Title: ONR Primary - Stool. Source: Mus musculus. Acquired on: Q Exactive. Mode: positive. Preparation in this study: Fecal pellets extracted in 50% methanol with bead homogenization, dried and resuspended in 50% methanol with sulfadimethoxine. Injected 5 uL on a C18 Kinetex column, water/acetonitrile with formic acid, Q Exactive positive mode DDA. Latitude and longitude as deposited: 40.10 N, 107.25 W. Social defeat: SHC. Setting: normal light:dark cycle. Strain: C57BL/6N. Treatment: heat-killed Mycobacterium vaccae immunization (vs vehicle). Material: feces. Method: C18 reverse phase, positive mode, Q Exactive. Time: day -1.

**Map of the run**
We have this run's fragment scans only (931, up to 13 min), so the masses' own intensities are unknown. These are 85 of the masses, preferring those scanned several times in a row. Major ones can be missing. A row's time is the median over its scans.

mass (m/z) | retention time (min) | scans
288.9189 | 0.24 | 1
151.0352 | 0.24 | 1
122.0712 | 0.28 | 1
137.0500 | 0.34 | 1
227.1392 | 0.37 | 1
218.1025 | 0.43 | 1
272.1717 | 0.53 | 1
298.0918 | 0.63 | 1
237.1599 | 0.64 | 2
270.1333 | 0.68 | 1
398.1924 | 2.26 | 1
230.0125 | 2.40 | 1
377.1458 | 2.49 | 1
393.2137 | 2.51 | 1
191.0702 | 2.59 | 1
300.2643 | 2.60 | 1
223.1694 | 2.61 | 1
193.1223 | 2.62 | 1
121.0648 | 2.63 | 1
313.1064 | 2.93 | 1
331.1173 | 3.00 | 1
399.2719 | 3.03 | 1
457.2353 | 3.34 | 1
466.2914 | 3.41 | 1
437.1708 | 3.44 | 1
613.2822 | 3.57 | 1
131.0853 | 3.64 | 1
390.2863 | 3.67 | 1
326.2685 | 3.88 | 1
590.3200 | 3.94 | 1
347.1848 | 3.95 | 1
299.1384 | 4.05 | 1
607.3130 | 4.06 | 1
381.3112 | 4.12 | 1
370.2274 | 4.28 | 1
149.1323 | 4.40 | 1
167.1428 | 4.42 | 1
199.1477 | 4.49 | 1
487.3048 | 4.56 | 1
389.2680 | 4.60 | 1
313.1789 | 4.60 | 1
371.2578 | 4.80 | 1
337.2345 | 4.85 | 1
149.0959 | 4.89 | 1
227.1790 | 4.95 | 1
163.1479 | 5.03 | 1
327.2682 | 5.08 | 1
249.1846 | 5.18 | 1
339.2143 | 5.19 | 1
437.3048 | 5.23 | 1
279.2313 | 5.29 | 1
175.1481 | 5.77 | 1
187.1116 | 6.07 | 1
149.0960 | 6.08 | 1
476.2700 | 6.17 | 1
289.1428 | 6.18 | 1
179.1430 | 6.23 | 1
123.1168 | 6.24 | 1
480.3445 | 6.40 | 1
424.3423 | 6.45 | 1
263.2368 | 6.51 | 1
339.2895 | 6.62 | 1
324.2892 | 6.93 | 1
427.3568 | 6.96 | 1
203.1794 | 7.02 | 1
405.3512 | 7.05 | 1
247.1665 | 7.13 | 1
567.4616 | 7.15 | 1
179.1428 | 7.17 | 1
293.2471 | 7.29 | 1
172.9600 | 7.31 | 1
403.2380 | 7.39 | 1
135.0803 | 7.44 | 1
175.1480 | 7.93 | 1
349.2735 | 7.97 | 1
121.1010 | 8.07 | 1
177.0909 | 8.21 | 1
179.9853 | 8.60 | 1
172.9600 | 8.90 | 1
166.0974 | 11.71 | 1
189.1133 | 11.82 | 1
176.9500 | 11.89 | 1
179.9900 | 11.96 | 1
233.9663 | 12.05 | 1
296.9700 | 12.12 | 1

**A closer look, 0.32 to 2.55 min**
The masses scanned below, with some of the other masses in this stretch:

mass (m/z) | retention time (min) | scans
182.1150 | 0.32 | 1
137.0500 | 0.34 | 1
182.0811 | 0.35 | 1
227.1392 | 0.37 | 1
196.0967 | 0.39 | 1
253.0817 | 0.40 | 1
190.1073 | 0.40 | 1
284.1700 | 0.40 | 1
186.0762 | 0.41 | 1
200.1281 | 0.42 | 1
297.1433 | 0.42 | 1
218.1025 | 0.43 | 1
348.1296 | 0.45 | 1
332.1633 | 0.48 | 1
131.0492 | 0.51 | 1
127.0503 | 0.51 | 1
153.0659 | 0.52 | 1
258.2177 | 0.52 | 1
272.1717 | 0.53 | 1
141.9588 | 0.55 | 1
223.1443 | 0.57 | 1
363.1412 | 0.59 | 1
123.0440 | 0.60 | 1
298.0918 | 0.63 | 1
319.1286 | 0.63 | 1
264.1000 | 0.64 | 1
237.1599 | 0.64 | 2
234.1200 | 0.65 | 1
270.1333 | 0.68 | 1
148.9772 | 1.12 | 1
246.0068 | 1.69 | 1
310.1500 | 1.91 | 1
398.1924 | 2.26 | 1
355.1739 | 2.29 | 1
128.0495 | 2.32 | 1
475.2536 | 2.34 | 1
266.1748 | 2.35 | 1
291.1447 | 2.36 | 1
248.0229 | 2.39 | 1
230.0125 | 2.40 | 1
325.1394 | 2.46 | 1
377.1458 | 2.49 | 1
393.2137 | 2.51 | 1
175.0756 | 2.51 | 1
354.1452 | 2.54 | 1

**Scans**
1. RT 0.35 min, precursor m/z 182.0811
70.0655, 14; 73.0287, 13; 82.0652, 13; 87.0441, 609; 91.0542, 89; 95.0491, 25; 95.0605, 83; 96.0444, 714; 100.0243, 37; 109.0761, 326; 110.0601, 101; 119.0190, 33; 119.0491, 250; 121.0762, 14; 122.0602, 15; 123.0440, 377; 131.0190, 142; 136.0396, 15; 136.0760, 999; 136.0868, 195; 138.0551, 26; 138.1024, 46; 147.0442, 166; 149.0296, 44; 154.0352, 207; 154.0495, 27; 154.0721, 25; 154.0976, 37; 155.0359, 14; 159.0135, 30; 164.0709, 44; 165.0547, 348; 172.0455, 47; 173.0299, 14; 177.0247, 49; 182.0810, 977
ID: [M+H]+ of C9H11NO3, probably Tyrosine, NC(Cc1ccc(O)cc1)C(=O)O. Likely class: Carboxylic acids and derivatives.
Candidates for C9H11NO3 [M+H]+, with the chance of each: Tyrosine, NC(Cc1ccc(O)cc1)C(=O)O (0.88) | other (0.12)
Peak assignments: 87.0441: C4H7O2+ loss of C5H5NO | 91.0542: C7H7+ benzyl/tropylium | 96.0444: C5H6NO+ loss of C4H6O2 | 110.0601: C6H8NO+ loss of C3H4O2 | 119.0491: C8H7O+ loss of CH5NO2 | 123.0440: C7H7O2+ loss of C2H5NO | 136.0760: C8H10NO+ tyrosine immonium | 147.0442: C9H7O2+ loss of H2O + NH3 | 164.0709: C9H10NO2+ loss of H2O | 165.0547: C9H9O3+ loss of NH3 | 182.0810: precursor

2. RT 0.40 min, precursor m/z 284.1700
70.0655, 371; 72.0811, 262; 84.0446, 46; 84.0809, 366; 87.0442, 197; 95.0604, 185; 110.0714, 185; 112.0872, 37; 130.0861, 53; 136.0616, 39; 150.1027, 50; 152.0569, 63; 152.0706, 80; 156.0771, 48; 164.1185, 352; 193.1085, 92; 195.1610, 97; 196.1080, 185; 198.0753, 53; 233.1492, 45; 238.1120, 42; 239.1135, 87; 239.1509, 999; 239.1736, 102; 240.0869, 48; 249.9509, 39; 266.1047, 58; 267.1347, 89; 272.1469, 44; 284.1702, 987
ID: Ion formula probably C12H22N5O3+.
Peak assignments: 70.0655: C4H8N+ | 72.0811: C4H10N+ | 84.0446: C4H6NO+ | 84.0809: C5H10N+ | 87.0442: C4H7O2+ loss of C8H15N5O | 95.0604: C5H7N2+ loss of C7H15N3O3 | 110.0714: C5H8N3+ loss of C7H14N2O3 | 130.0861: C6H12NO2+ loss of C6H10N4O | 150.1027: C8H12N3+ loss of C4H10N2O3 | 152.0569: C5H6N5O+ loss of C7H16O2 | 152.0706: C8H10NO2+ loss of C4H12N4O | 156.0771: C6H10N3O2+ loss of C6H12N2O | 164.1185: C9H14N3+ loss of C3H8N2O3 | 193.1085: C9H13N4O+ loss of C3H9NO2 | 195.1610: C10H19N4+ loss of C2H3NO3 | 196.1080: C9H14N3O2+ loss of C3H8N2O | 239.1135: C10H15N4O3+ loss of C2H7N | 239.1509: C11H19N4O2+ loss of CH3NO | 239.1736: C11H21N5O+• | 284.1702: precursor

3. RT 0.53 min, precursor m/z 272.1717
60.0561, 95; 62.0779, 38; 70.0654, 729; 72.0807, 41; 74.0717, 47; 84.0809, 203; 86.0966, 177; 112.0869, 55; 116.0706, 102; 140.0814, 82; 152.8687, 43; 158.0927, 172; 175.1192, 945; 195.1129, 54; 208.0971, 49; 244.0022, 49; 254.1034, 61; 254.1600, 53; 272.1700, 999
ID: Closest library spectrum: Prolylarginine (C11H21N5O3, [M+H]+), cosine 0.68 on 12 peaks; too weak to name it. Tentative formulas, best first: C11H22N5O3+, score 0.87. The first would be C11H21N5O3 as [M+H]+. Assuming C11H22N5O3+: assigned ions: 195.1129 C10H15N2O2+, 175.1192 C6H15N4O2+, 158.0927 C6H12N3O2+, 140.0814 C6H10N3O+, 116.0706 C5H10NO2+, 112.0869 C5H10N3+, 86.0966 C5H12N+, 84.0809 C5H10N+, 72.0807 C4H10N+, 70.0654 C4H8N+.

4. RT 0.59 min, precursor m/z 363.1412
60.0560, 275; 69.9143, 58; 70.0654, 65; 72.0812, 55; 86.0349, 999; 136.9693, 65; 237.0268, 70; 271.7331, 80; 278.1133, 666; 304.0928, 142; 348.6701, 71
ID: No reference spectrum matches. No formula scored well. Low-mass fragments fit 72.0812 C4H10N+, 70.0654 C4H8N+.

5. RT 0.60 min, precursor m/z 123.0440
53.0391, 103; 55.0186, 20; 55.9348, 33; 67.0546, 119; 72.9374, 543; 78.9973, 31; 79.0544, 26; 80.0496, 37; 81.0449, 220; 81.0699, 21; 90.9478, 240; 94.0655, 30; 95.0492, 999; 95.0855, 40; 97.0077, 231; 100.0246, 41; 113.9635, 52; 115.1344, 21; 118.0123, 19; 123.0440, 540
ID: Likely formula C7H6O2 ([M+H]+, ion C7H7O2+).

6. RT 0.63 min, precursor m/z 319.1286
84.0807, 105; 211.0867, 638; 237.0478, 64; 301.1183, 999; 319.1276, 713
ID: Likely formula C16H18N2O5 ([M+H]+, ion C16H19N2O5+). This scan alone may not settle the call.
Candidates for C16H18N2O5 [M+H]+, with the chance of each: 1-(9H-pyrido[3,4-b]indol-1-yl)pentane-1,2,3,4,5-pentol, OCC(O)C(O)C(O)C(O)c1nccc2c1[nH]c1ccccc12 (in silico) (0.08) | OCc1cc2c([nH]c3ccccc32)c(C(O)C(O)C(O)CO)n1 (0.04) | 1-(1H-perimidin-2-yl)pentane-1,2,3,4,5-pentol, OCC(O)C(O)C(O)C(O)C1=Nc2cccc3cccc(c23)N1 (0.03) | other (0.85)
Peak assignments: 84.0807: C5H10N+ | 211.0867: C13H11N2O+ loss of C3H8O4 | 301.1183: C16H17N2O4+ loss of H2O | 319.1276: precursor

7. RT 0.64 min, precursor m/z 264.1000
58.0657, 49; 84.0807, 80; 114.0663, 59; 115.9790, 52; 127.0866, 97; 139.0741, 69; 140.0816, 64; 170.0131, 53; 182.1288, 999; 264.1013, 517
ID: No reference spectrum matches. Tentative formulas, best first: C9H18N3O4S+, score 0.08. Low-mass fragments fit 140.0816 C6H10N3O+, 127.0866 C6H11N2O+, 114.0663 C4H8N3O+, 84.0807 C5H10N+.

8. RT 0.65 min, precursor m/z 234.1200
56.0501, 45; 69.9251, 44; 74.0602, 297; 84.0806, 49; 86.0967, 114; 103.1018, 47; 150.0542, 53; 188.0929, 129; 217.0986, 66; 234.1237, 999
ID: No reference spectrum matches. No formula scored well. Low-mass fragments fit 86.0967 C5H12N+, 84.0806 C5H10N+, 74.0602 C3H8NO+, 56.0501 C3H6N+. Possible markers: 86.0967 (leucine or isoleucine immonium), 84.0806 (lysine or pipecolate immonium).

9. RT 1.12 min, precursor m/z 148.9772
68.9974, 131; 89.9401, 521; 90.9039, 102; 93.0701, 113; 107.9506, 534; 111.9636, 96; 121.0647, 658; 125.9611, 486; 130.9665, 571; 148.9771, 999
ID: Probably not a sample metabolite as such: iron adduct ion, FeC2H7NO3+.

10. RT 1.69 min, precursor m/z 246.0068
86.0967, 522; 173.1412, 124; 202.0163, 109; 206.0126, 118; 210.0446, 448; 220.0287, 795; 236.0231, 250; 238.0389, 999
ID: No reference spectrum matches. No formula scored well. Losses from the precursor: CO2 to 202.0163.

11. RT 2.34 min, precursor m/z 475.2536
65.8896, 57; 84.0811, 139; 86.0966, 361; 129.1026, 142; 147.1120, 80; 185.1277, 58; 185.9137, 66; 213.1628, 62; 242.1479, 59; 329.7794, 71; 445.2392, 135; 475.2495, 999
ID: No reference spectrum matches. No formula scored well. Low-mass fragments fit 129.1026 C6H13N2O+, 86.0966 C5H12N+, 84.0811 C5H10N+. Possible markers: 86.0966 (leucine or isoleucine immonium), 84.0811 (lysine or pipecolate immonium).

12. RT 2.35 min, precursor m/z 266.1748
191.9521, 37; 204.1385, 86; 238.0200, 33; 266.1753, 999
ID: Likely formula C15H23NO3 ([M+H]+, ion C15H24NO3+).
Peak assignments: 204.1385: C13H18NO+ loss of C2H6O2 | 266.1753: precursor

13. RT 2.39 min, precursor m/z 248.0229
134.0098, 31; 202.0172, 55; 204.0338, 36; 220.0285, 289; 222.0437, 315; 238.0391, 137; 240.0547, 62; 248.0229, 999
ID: Probably not a sample metabolite as such: calcium adduct ion, CaC10H10NO4+.

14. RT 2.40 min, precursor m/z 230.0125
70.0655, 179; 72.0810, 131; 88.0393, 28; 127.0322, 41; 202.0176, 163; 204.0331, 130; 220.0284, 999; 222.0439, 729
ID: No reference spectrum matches. No formula scored well. Losses from the precursor: CO to 202.0176.

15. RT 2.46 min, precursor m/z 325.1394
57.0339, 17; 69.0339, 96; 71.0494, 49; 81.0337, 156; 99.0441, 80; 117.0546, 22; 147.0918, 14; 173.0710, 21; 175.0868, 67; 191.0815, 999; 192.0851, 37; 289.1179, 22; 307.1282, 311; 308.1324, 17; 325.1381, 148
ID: [M+H]+ of C15H20N2O6, probably Quinoxalinedione + 2Methyl +, Cc1cc2[nH]c(=O)c(=O)n(CC(O)C(O)C(O)CO)c2cc1C. Likely class: Diazanaphthalenes.
Candidates for C15H20N2O6 [M+H]+, with the chance of each: Quinoxalinedione + 2Methyl +, Cc1cc2[nH]c(=O)c(=O)n(CC(O)C(O)C(O)CO)c2cc1C (0.84) | other (0.16)
Peak assignments: 69.0339: C4H5O+ | 71.0494: C4H7O+ | 81.0337: C5H5O+ | 99.0441: C5H7O2+ | 175.0868: C10H11N2O+ loss of C5H10O5 | 191.0815: C10H11N2O2+ loss of C5H10O4 | 307.1282: C15H19N2O5+ loss of H2O | 325.1381: precursor

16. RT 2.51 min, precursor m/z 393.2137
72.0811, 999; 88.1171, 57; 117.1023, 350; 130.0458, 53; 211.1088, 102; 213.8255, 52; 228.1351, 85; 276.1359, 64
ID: Likely Val-Gln-Phe, CC(C)C(N)C(=O)NC(CCC(N)=O)C(=O)NC(Cc1ccccc1)C(=O)O or a close isomer (C19H28N4O5, [M+H]+). Likely class: Polypeptides.
Peak assignments: 72.0811: C4H10N+ | 117.1023: C5H13N2O+ | 228.1351: C10H18N3O3+ loss of C9H11NO2

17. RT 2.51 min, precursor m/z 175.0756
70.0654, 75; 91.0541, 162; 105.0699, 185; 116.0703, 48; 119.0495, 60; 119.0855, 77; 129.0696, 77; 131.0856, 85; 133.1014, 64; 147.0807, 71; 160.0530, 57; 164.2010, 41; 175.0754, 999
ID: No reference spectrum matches. No formula scored well. Losses from the precursor: CO to 147.0807, CO2 to 131.0856, CH2O2 to 129.0696. Low-mass fragments fit 131.0856 C10H11+, 129.0696 C10H9+, 119.0855 C9H11+, 105.0699 C8H9+, 91.0541 C7H7+, 70.0654 C4H8N+. Possible markers: 91.0541 (benzyl or tropylium), 70.0654 (proline immonium).

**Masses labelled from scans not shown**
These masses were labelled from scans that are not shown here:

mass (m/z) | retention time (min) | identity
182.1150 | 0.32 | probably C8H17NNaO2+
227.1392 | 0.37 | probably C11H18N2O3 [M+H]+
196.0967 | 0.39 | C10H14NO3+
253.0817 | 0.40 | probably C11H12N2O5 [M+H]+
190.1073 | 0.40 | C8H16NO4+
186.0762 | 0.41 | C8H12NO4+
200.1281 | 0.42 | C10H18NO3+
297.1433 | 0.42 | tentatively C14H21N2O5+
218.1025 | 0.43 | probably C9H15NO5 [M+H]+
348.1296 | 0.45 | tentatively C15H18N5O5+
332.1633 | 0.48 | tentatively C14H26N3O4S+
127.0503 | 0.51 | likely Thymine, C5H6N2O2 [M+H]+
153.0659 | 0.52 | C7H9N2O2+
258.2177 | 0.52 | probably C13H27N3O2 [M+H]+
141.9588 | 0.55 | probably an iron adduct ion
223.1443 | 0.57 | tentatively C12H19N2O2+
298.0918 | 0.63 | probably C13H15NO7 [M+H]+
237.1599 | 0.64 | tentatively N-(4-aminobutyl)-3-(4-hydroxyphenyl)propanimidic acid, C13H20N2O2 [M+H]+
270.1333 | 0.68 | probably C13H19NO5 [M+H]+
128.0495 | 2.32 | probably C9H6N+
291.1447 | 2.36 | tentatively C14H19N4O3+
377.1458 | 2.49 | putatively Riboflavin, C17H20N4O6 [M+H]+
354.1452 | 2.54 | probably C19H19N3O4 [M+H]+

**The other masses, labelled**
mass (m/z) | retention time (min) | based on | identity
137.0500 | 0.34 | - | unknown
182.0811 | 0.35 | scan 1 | likely Tyrosine, C9H11NO3 [M+H]+
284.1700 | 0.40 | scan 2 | tentatively C12H22N5O3+
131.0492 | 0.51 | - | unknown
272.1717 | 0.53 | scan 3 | unknown
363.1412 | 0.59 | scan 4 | unknown
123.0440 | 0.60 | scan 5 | probably C7H6O2 [M+H]+
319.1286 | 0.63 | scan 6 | probably C16H18N2O5 [M+H]+
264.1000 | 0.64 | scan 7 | unknown
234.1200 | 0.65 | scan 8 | unknown
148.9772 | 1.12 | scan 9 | probably an iron adduct ion
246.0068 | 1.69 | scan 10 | unknown
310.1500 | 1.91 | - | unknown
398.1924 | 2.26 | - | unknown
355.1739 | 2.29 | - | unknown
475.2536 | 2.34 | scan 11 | unknown
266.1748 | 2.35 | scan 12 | probably C15H23NO3 [M+H]+
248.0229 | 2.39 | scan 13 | probably a calcium adduct ion
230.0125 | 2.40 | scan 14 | unknown
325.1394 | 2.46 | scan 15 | likely Quinoxalinedione + 2Methyl +, C15H20N2O6 [M+H]+
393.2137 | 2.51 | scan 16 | likely Val-Gln-Phe or an isomer, C19H28N4O5 [M+H]+
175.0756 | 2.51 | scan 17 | unknown